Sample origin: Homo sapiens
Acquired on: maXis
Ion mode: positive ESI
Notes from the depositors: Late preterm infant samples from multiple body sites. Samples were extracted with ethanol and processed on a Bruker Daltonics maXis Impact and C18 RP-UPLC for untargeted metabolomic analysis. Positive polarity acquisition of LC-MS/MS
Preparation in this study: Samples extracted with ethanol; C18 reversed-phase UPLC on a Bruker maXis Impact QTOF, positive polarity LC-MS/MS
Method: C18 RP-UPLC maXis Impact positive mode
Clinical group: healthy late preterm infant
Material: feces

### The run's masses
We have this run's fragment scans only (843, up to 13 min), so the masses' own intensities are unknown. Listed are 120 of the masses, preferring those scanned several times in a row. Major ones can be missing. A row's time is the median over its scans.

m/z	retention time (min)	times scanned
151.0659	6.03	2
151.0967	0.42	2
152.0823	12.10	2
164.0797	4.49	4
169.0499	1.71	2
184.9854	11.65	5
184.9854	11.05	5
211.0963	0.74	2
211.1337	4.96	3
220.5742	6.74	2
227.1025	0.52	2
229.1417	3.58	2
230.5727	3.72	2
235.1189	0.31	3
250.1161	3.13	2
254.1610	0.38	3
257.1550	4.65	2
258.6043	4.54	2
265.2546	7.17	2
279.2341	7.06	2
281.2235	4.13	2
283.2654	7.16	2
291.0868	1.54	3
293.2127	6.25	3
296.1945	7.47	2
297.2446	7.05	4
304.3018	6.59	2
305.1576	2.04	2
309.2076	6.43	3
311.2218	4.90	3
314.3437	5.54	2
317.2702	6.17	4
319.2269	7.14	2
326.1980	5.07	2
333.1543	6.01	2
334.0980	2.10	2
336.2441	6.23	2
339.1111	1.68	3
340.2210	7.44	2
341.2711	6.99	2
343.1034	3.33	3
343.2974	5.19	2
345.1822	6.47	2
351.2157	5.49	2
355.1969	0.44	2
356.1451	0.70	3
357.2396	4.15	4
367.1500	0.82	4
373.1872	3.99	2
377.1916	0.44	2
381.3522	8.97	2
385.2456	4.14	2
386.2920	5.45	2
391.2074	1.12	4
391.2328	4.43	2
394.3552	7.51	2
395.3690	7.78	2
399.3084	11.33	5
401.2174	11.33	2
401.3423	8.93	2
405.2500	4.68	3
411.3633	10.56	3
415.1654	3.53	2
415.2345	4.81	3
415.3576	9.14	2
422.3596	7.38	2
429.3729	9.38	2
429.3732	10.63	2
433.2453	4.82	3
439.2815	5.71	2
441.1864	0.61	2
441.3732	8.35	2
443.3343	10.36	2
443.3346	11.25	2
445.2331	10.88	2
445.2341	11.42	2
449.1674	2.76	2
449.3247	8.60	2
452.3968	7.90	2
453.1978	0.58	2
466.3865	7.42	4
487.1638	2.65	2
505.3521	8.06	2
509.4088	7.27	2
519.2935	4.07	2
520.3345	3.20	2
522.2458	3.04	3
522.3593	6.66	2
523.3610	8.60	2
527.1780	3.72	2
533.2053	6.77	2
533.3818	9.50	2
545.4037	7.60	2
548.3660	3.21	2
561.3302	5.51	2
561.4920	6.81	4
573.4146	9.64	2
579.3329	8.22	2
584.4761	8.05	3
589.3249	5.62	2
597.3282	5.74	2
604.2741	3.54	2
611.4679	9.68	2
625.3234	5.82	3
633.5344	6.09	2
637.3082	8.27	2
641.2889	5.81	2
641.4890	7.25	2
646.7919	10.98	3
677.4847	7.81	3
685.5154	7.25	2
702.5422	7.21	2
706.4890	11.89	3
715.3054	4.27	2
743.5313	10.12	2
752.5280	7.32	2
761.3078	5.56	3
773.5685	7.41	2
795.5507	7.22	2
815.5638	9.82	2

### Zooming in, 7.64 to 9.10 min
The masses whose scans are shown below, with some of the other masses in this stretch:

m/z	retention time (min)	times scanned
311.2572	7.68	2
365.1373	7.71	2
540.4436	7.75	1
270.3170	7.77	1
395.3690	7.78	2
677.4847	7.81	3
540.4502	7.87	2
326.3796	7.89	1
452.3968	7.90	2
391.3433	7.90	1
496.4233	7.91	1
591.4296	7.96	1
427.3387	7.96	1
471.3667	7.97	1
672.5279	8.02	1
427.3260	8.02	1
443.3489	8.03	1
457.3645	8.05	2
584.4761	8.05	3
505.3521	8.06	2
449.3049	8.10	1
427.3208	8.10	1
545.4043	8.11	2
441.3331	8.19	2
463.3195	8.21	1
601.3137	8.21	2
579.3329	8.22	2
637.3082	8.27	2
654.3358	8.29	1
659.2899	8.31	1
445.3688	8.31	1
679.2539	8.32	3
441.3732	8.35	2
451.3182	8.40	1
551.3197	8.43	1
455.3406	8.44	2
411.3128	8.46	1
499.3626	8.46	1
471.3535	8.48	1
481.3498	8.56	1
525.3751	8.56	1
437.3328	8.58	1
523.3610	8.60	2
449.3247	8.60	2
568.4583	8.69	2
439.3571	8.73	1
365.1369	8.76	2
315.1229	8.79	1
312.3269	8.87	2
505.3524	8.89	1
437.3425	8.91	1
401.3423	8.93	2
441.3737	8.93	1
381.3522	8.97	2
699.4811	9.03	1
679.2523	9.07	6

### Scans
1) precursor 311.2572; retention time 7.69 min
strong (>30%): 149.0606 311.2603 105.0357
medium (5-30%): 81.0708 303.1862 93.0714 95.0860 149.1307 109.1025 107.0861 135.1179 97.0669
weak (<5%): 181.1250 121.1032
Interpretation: Low-mass fragments fit 135.1179 C10H15+, 109.1025 C8H13+, 97.0669 C6H9O+, 93.0714 C7H9+, 81.0708 C6H9+.

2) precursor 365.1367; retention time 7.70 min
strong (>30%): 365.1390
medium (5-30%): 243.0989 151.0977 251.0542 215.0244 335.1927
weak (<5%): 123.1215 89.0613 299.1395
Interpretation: Best ion formula, uncertain: C20H22NaO5+. This scan alone may not settle the call.

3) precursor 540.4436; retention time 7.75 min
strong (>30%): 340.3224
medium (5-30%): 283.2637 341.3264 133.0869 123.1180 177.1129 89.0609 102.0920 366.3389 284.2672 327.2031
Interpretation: Best ion formula, uncertain: C28H62NO8+. This scan alone may not settle the call.

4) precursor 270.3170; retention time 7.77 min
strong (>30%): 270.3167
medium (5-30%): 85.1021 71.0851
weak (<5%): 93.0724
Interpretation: Composition C18H40N+; not identified further. This scan alone may not settle the call. Confidence 0.98.
Fragment ions:
71.0851 C5H11+
85.1021 C6H13+
270.3167 C18H40N+ precursor

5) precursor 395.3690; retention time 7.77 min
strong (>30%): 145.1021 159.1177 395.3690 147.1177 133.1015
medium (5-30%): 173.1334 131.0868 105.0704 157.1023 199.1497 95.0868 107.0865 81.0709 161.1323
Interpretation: Best ion formula, uncertain: C29H47+. Confidence 0.88.
Fragment ions:
81.0709 C6H9+
95.0868 C7H11+
105.0704 C8H9+
107.0865 C8H11+
131.0868 C10H11+
133.1015 C10H13+
145.1021 C11H13+
147.1177 C11H15+
157.1023 C12H13+
159.1177 C12H15+
161.1323 C12H17+
173.1334 C13H17+
199.1497 C15H19+
395.3690 C29H47+ precursor
Chance of each structure:
Ikshusterol, CCC(CCC(C)C1CCC2C3C(O)C=C4CC(O)CCC4(C)C3CCC12C)C(C)C as [M+H-2H2O]+, p=19%
Stigmast-4-ene-3,6-diol, CCC(CCC(C)C1CCC2C3CC(O)C4=CC(O)CCC4(C)C3CCC12C)C(C)C as [M+H-2H2O]+, p=4%
CCC(CCC(C)C1CCC2C3C=CC4=CC=CCC4(C)C3CCC12C)C(C)C as [M+H]+, p=4%
not listed, p=73%

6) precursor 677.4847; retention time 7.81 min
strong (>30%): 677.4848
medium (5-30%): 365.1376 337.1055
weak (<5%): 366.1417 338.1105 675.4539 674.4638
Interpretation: Best ion formula, uncertain: C34H70NaO11+. Another ion of the same compound would help confirm this.

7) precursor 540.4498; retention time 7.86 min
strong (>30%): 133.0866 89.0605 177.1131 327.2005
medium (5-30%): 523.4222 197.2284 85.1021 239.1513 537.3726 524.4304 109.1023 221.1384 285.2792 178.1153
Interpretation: Tentatively CCCCCCCCCCCCCCOCCOCCOCCOCCOCCOCCOCCO or a related isomer (C28H58O8, [M+NH4]+). This scan alone may not settle the call. Confidence 0.51.
Fragment ions:
85.1021 C6H13+
109.1023 C8H13+
197.2284 C14H29+
239.1513 C10H23O6+
285.2792 C18H37O2+
327.2005 C14H31O8+
523.4222 C28H59O8+ (loss of NH3)

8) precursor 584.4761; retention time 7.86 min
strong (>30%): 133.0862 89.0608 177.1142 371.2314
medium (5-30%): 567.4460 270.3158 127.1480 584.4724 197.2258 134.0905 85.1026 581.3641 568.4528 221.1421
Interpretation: Likely formula C30H62O9 ([M+NH4]+, ion C30H66NO9+). Confidence 0.95.
Fragment ions:
85.1026 C6H13+
89.0608 C4H9O2+
127.1480 C9H19+
133.0862 C6H13O3+
177.1142 C8H17O4+
197.2258 C14H29+
270.3158 C18H40N+
371.2314 C16H35O9+
567.4460 C30H63O9+ (loss of NH3)
584.4724 C30H66NO9+ precursor
Chance of each structure for C30H62O9 [M+NH4]+:
CCCCCCCCCCCCCCOCCOCCOCCOCCOCCOCCOCCOCCO, p=49%
not listed, p=51%

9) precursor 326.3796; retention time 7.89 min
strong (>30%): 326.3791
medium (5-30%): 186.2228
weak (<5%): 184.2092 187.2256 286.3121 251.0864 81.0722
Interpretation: Tentatively Didecyl-dimethylammonium, CCCCCCCCCC[N+](C)(C)CCCCCCCCCC or a related isomer (C22H48N, [M]+). This scan alone may not settle the call. Confidence 0.67.
Fragment ions:
186.2228 C12H28N+
326.3791 C22H48N+ precursor

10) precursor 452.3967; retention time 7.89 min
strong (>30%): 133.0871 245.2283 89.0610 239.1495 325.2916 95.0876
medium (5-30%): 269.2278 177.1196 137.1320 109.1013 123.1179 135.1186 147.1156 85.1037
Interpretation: Best ion formula, uncertain: C24H54NO6+. Confidence 0.60.
Fragment ions:
95.0876 C7H11+
109.1013 C8H13+
123.1179 C9H15+
135.1186 C10H15+
137.1320 C10H17+
239.1495 C10H23O6+
245.2283 C18H29+
Chance of each structure for C24H50O6 [M+NH4]+:
CCCCCCCCCCCCCCOCCOCCOCCOCCOCCO, p=40%
not listed, p=60%

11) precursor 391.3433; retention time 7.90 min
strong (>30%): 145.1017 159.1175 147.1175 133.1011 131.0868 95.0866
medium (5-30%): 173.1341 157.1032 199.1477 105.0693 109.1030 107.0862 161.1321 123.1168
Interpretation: Best ion formula, uncertain: C22H47O5+. The call may need more than this one scan. Confidence 0.62.
Fragment ions:
95.0866 C7H11+
105.0693 C8H9+
107.0862 C8H11+
109.1030 C8H13+
123.1168 C9H15+
131.0868 C10H11+
133.1011 C10H13+
145.1017 C11H13+
147.1175 C11H15+
159.1175 C12H15+
161.1321 C12H17+
173.1341 C13H17+
Chance of each structure for C22H46O5 [M+H]+:
2-[2-[2-(2-tetradecoxyethoxy)ethoxy]ethoxy]ethanol, CCCCCCCCCCCCCCOCCOCCOCCOCCO, p=12%
not listed, p=88%

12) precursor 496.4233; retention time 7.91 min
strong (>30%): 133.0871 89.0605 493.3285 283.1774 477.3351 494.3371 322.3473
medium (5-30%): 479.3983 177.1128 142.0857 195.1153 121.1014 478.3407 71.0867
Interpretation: Tentatively 3,6,9,12,15,18-Hexaoxadotriacontan-1-ol, CCCCCCCCCCCCCCOCCOCCOCCOCCOCCOCCO or a related isomer (C26H54O7, [M+NH4]+). Confidence 0.53.
Fragment ions:
71.0867 C5H11+
121.1014 C9H13+
283.1774 C12H27O7+
479.3983 C26H55O7+ (loss of NH3)

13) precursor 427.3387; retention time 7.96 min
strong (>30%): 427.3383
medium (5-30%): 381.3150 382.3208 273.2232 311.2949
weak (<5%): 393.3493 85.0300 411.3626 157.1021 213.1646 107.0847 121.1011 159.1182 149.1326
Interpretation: Precursor loses H2S to 393.3493. Low-mass fragments fit 159.1182 C12H15+, 157.1021 C12H13+, 85.0300 C4H5O2+.

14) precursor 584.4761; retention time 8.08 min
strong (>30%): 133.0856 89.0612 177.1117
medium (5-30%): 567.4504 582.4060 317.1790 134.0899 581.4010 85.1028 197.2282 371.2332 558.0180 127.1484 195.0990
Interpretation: Tentatively CCCCCCCCCCCCCCOCCOCCOCCOCCOCCOCCOCCOCCO or a related isomer (C30H62O9, [M+NH4]+). This scan alone may not settle the call. Confidence 0.53.
Fragment ions:
85.1028 C6H13+
89.0612 C4H9O2+
127.1484 C9H19+
133.0856 C6H13O3+
177.1117 C8H17O4+
197.2282 C14H29+
567.4504 C30H63O9+ (loss of NH3)

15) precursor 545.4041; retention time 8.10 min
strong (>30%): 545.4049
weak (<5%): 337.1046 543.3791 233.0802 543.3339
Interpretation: Composition C28H58NaO8+; not identified further. Another ion of the same compound would help confirm this.

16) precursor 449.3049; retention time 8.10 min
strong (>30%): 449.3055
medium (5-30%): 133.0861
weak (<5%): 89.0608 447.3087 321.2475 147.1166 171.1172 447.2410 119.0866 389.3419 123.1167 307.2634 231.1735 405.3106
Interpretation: Composition C28H42NaO3+; not identified further. Another ion of the same compound would help confirm this. Confidence 0.96.
Fragment ions:
119.0866 C9H11+
123.1167 C9H15+
171.1172 C13H15+
405.3106 C27H42NaO+ (loss of CO2)
449.3055 C28H42NaO3+ precursor

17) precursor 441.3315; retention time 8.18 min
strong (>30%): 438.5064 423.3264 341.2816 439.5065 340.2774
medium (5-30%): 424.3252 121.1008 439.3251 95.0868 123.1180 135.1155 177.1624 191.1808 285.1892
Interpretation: Low-mass fragments fit 123.1180 C9H15+, 95.0868 C7H11+.

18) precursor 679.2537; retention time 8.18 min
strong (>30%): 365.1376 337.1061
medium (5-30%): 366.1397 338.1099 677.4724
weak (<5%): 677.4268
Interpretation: Formula candidates: C40H39O10+ 0.17.

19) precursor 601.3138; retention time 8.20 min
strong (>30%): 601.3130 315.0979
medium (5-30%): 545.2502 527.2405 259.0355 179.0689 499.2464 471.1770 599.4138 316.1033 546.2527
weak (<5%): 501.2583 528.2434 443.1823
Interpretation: Likely formula C28H51O10P ([M+Na]+, ion C28H51NaO10P+). This scan alone may not settle the call. Confidence 0.76.
Fragment ions:
179.0689 C8H12NaO3+
443.1823 C19H33NaO8P+
471.1770 C20H33NaO9P+
527.2405 C24H41NaO9P+ (loss of C4H10O)
545.2502 C24H43NaO10P+ (loss of C4H8)
601.3130 C28H51NaO10P+ precursor

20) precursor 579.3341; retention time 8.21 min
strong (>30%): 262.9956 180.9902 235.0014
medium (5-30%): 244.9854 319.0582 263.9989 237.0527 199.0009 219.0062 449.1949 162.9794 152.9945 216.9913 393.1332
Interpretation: Appears at about the same time as scan 19, and the two masses fit one molecule, C28H51O10P, as [M+Na]+ there and [M+H]+ here. So this ion is probably C28H52O10P+.
Fragment ions:
152.9945 C3H6O5P+
162.9794 C4H4O5P+
180.9902 C4H6O6P+
199.0009 C4H8O7P+
216.9913 C7H6O6P+
237.0527 C8H14O6P+
244.9854 C8H6O7P+
262.9956 C8H8O8P+
393.1332 C16H26O9P+
449.1949 C20H34O9P+
Chance of each structure for C28H51O10P [M+H]+:
CCCCOC(=O)CC(C(=O)OCCCC)P(=O)(OCCCC)C(CC(=O)OCCCC)C(=O)OCCCC (in silico), p=13%
not listed, p=87%

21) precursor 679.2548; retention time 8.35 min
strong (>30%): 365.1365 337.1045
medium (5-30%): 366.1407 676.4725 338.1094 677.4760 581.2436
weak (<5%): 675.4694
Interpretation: Formula candidates: C40H39O10+ 0.16.

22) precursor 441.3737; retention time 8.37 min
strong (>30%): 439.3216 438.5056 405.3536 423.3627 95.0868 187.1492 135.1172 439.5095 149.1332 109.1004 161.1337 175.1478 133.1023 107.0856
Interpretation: Composition C30H49O2+; not identified further. This scan alone may not settle the call. Confidence 0.97.
Fragment ions:
95.0868 C7H11+
107.0856 C8H11+
109.1004 C8H13+
133.1023 C10H13+
135.1172 C10H15+
149.1332 C11H17+
161.1337 C12H17+
175.1478 C13H19+
187.1492 C14H19+
405.3536 C30H45+ (loss of 2 H2O)
423.3627 C30H47O+ (loss of H2O)

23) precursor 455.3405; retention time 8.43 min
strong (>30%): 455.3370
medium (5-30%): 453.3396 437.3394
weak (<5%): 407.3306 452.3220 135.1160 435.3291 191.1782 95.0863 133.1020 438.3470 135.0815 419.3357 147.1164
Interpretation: Low-mass fragments fit 133.1020 C10H13+, 95.0863 C7H11+.

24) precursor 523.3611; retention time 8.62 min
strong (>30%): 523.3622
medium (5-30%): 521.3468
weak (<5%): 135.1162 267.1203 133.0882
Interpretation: Best ion formula, uncertain: C28H52NaO7+. This scan alone may not settle the call.

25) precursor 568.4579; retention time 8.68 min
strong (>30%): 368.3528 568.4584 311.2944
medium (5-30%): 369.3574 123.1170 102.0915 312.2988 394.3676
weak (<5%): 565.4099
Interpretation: Likely formula C33H61NO6 ([M+H]+, ion C33H62NO6+). Confidence 0.88.
Fragment ions:
102.0915 C5H12NO+
123.1170 C9H15+
311.2944 C20H39O2+
368.3528 C23H46NO2+
394.3676 C25H48NO2+
568.4584 C33H62NO6+ precursor
Chance of each structure for C33H61NO6 [M+H]+:
CCCCCCCCCCCCCCCCCC(=O)OCCN1C(C)(C)CC(OC(=O)CCC(=O)O)CC1(C)C (in silico), p=22%
not listed, p=78%

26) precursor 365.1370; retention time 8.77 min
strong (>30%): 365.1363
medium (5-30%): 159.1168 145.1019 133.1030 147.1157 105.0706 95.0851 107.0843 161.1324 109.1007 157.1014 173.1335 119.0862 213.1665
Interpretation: Best ion formula, uncertain: C22H21O5+. Confidence 0.68.
Fragment ions:
95.0851 C7H11+
105.0706 C8H9+
107.0843 C8H11+
109.1007 C8H13+
119.0862 C9H11+
133.1030 C10H13+
145.1019 C11H13+
147.1157 C11H15+
157.1014 C12H13+
159.1168 C12H15+
365.1363 C22H21O5+ precursor

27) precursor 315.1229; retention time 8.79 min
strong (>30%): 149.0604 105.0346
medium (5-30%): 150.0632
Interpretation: [M+H]+ of C18H18O5; probably Diethylene glycol dibenzoate, O=C(OCCOCCOC(=O)c1ccccc1)c1ccccc1 or a near isomer. Confidence 0.89.
Fragment ions:
105.0346 C7H5O+
149.0604 C9H9O2+
Chance of each structure for C18H18O5 [M+H]+:
Diethylene glycol dibenzoate, O=C(OCCOCCOC(=O)c1ccccc1)c1ccccc1, p=42%
not listed, p=58%

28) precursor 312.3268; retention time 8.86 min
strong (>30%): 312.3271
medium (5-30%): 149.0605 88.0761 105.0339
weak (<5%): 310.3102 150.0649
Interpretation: Likely formula C20H41NO ([M+H]+, ion C20H42NO+).

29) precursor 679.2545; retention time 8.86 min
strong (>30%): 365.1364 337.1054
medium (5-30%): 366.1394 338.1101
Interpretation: Formula candidates: C40H39O10+ 0.22.

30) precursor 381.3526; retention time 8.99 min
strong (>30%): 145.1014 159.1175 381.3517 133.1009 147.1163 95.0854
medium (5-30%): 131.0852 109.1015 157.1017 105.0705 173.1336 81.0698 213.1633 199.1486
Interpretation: Composition C28H45+; not identified further. Confidence 0.97. Likely class: Steroids and steroid derivatives.
Fragment ions:
81.0698 C6H9+
95.0854 C7H11+
105.0705 C8H9+
109.1015 C8H13+
131.0852 C10H11+
133.1009 C10H13+
145.1014 C11H13+
147.1163 C11H15+
157.1017 C12H13+
159.1175 C12H15+
173.1336 C13H17+
199.1486 C15H19+
213.1633 C16H21+
381.3517 C28H45+ precursor

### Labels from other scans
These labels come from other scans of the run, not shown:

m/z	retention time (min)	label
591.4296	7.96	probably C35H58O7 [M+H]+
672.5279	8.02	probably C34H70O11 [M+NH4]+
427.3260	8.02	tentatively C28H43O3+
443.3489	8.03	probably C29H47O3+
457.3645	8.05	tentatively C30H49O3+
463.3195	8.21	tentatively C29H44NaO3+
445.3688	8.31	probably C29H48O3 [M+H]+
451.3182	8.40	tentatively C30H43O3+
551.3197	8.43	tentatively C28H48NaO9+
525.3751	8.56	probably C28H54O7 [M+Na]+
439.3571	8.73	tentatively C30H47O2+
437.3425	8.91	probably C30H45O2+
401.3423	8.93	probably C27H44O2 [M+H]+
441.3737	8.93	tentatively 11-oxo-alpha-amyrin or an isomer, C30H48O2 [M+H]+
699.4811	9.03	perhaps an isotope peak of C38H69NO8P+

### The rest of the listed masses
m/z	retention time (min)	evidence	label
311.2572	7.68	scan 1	unassigned
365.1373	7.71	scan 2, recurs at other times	tentatively C20H22NaO5+ (perhaps background, or a peak's tail)
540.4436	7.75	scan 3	tentatively C28H62NO8+
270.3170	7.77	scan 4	probably C18H40N+
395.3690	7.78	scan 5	tentatively C29H47+
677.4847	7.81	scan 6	tentatively C34H70NaO11+
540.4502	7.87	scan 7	tentatively CCCCCCCCCCCCCCOCCOCCOCCOCCOCCOCCOCCO or an isomer, C28H58O8 [M+NH4]+, usually a lab contaminant
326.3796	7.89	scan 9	tentatively Didecyl-dimethylammonium or an isomer, C22H48N [M]+, usually a lab contaminant
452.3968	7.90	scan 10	tentatively C24H54NO6+
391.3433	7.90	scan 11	tentatively C22H47O5+
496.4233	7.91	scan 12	tentatively 3,6,9,12,15,18-Hexaoxadotriacontan-1-ol or an isomer, C26H54O7 [M+NH4]+, usually a lab contaminant
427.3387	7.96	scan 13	unassigned
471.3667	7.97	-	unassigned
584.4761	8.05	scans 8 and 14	tentatively CCCCCCCCCCCCCCOCCOCCOCCOCCOCCOCCOCCOCCO or an isomer, C30H62O9 [M+NH4]+, usually a lab contaminant
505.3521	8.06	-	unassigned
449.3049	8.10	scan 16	probably C28H42NaO3+
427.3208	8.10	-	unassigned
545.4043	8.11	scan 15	probably C28H58NaO8+
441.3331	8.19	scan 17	unassigned
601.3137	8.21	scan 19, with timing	probably [M+Na]+ of the molecule that gives 579.3329 (C28H51O10P)
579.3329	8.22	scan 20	probably C28H51O10P [M+H]+
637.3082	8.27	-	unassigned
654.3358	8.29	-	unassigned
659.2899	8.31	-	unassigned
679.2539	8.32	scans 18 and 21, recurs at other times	unassigned (perhaps background, or a peak's tail)
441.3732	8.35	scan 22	probably C30H49O2+
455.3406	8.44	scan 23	unassigned
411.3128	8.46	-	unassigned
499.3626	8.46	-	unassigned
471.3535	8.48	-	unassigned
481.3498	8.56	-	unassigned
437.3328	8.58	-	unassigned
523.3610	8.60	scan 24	tentatively C28H52NaO7+
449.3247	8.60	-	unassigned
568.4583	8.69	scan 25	probably C33H61NO6 [M+H]+
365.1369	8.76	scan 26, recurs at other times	tentatively C22H21O5+ (perhaps background, or a peak's tail)
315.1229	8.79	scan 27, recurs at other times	likely Diethylene glycol dibenzoate or an isomer, C18H18O5 [M+H]+, usually a lab contaminant (perhaps background, or a peak's tail)
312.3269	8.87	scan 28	probably C20H41NO [M+H]+
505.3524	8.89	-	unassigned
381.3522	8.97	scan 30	C28H45+
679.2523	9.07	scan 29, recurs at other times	unassigned (perhaps background, or a peak's tail)

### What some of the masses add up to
- At 8.22 min, 2 masses probably come from one molecule, C28H51O10P: 579.3329 [M+H]+ and 601.3137 [M+Na]+.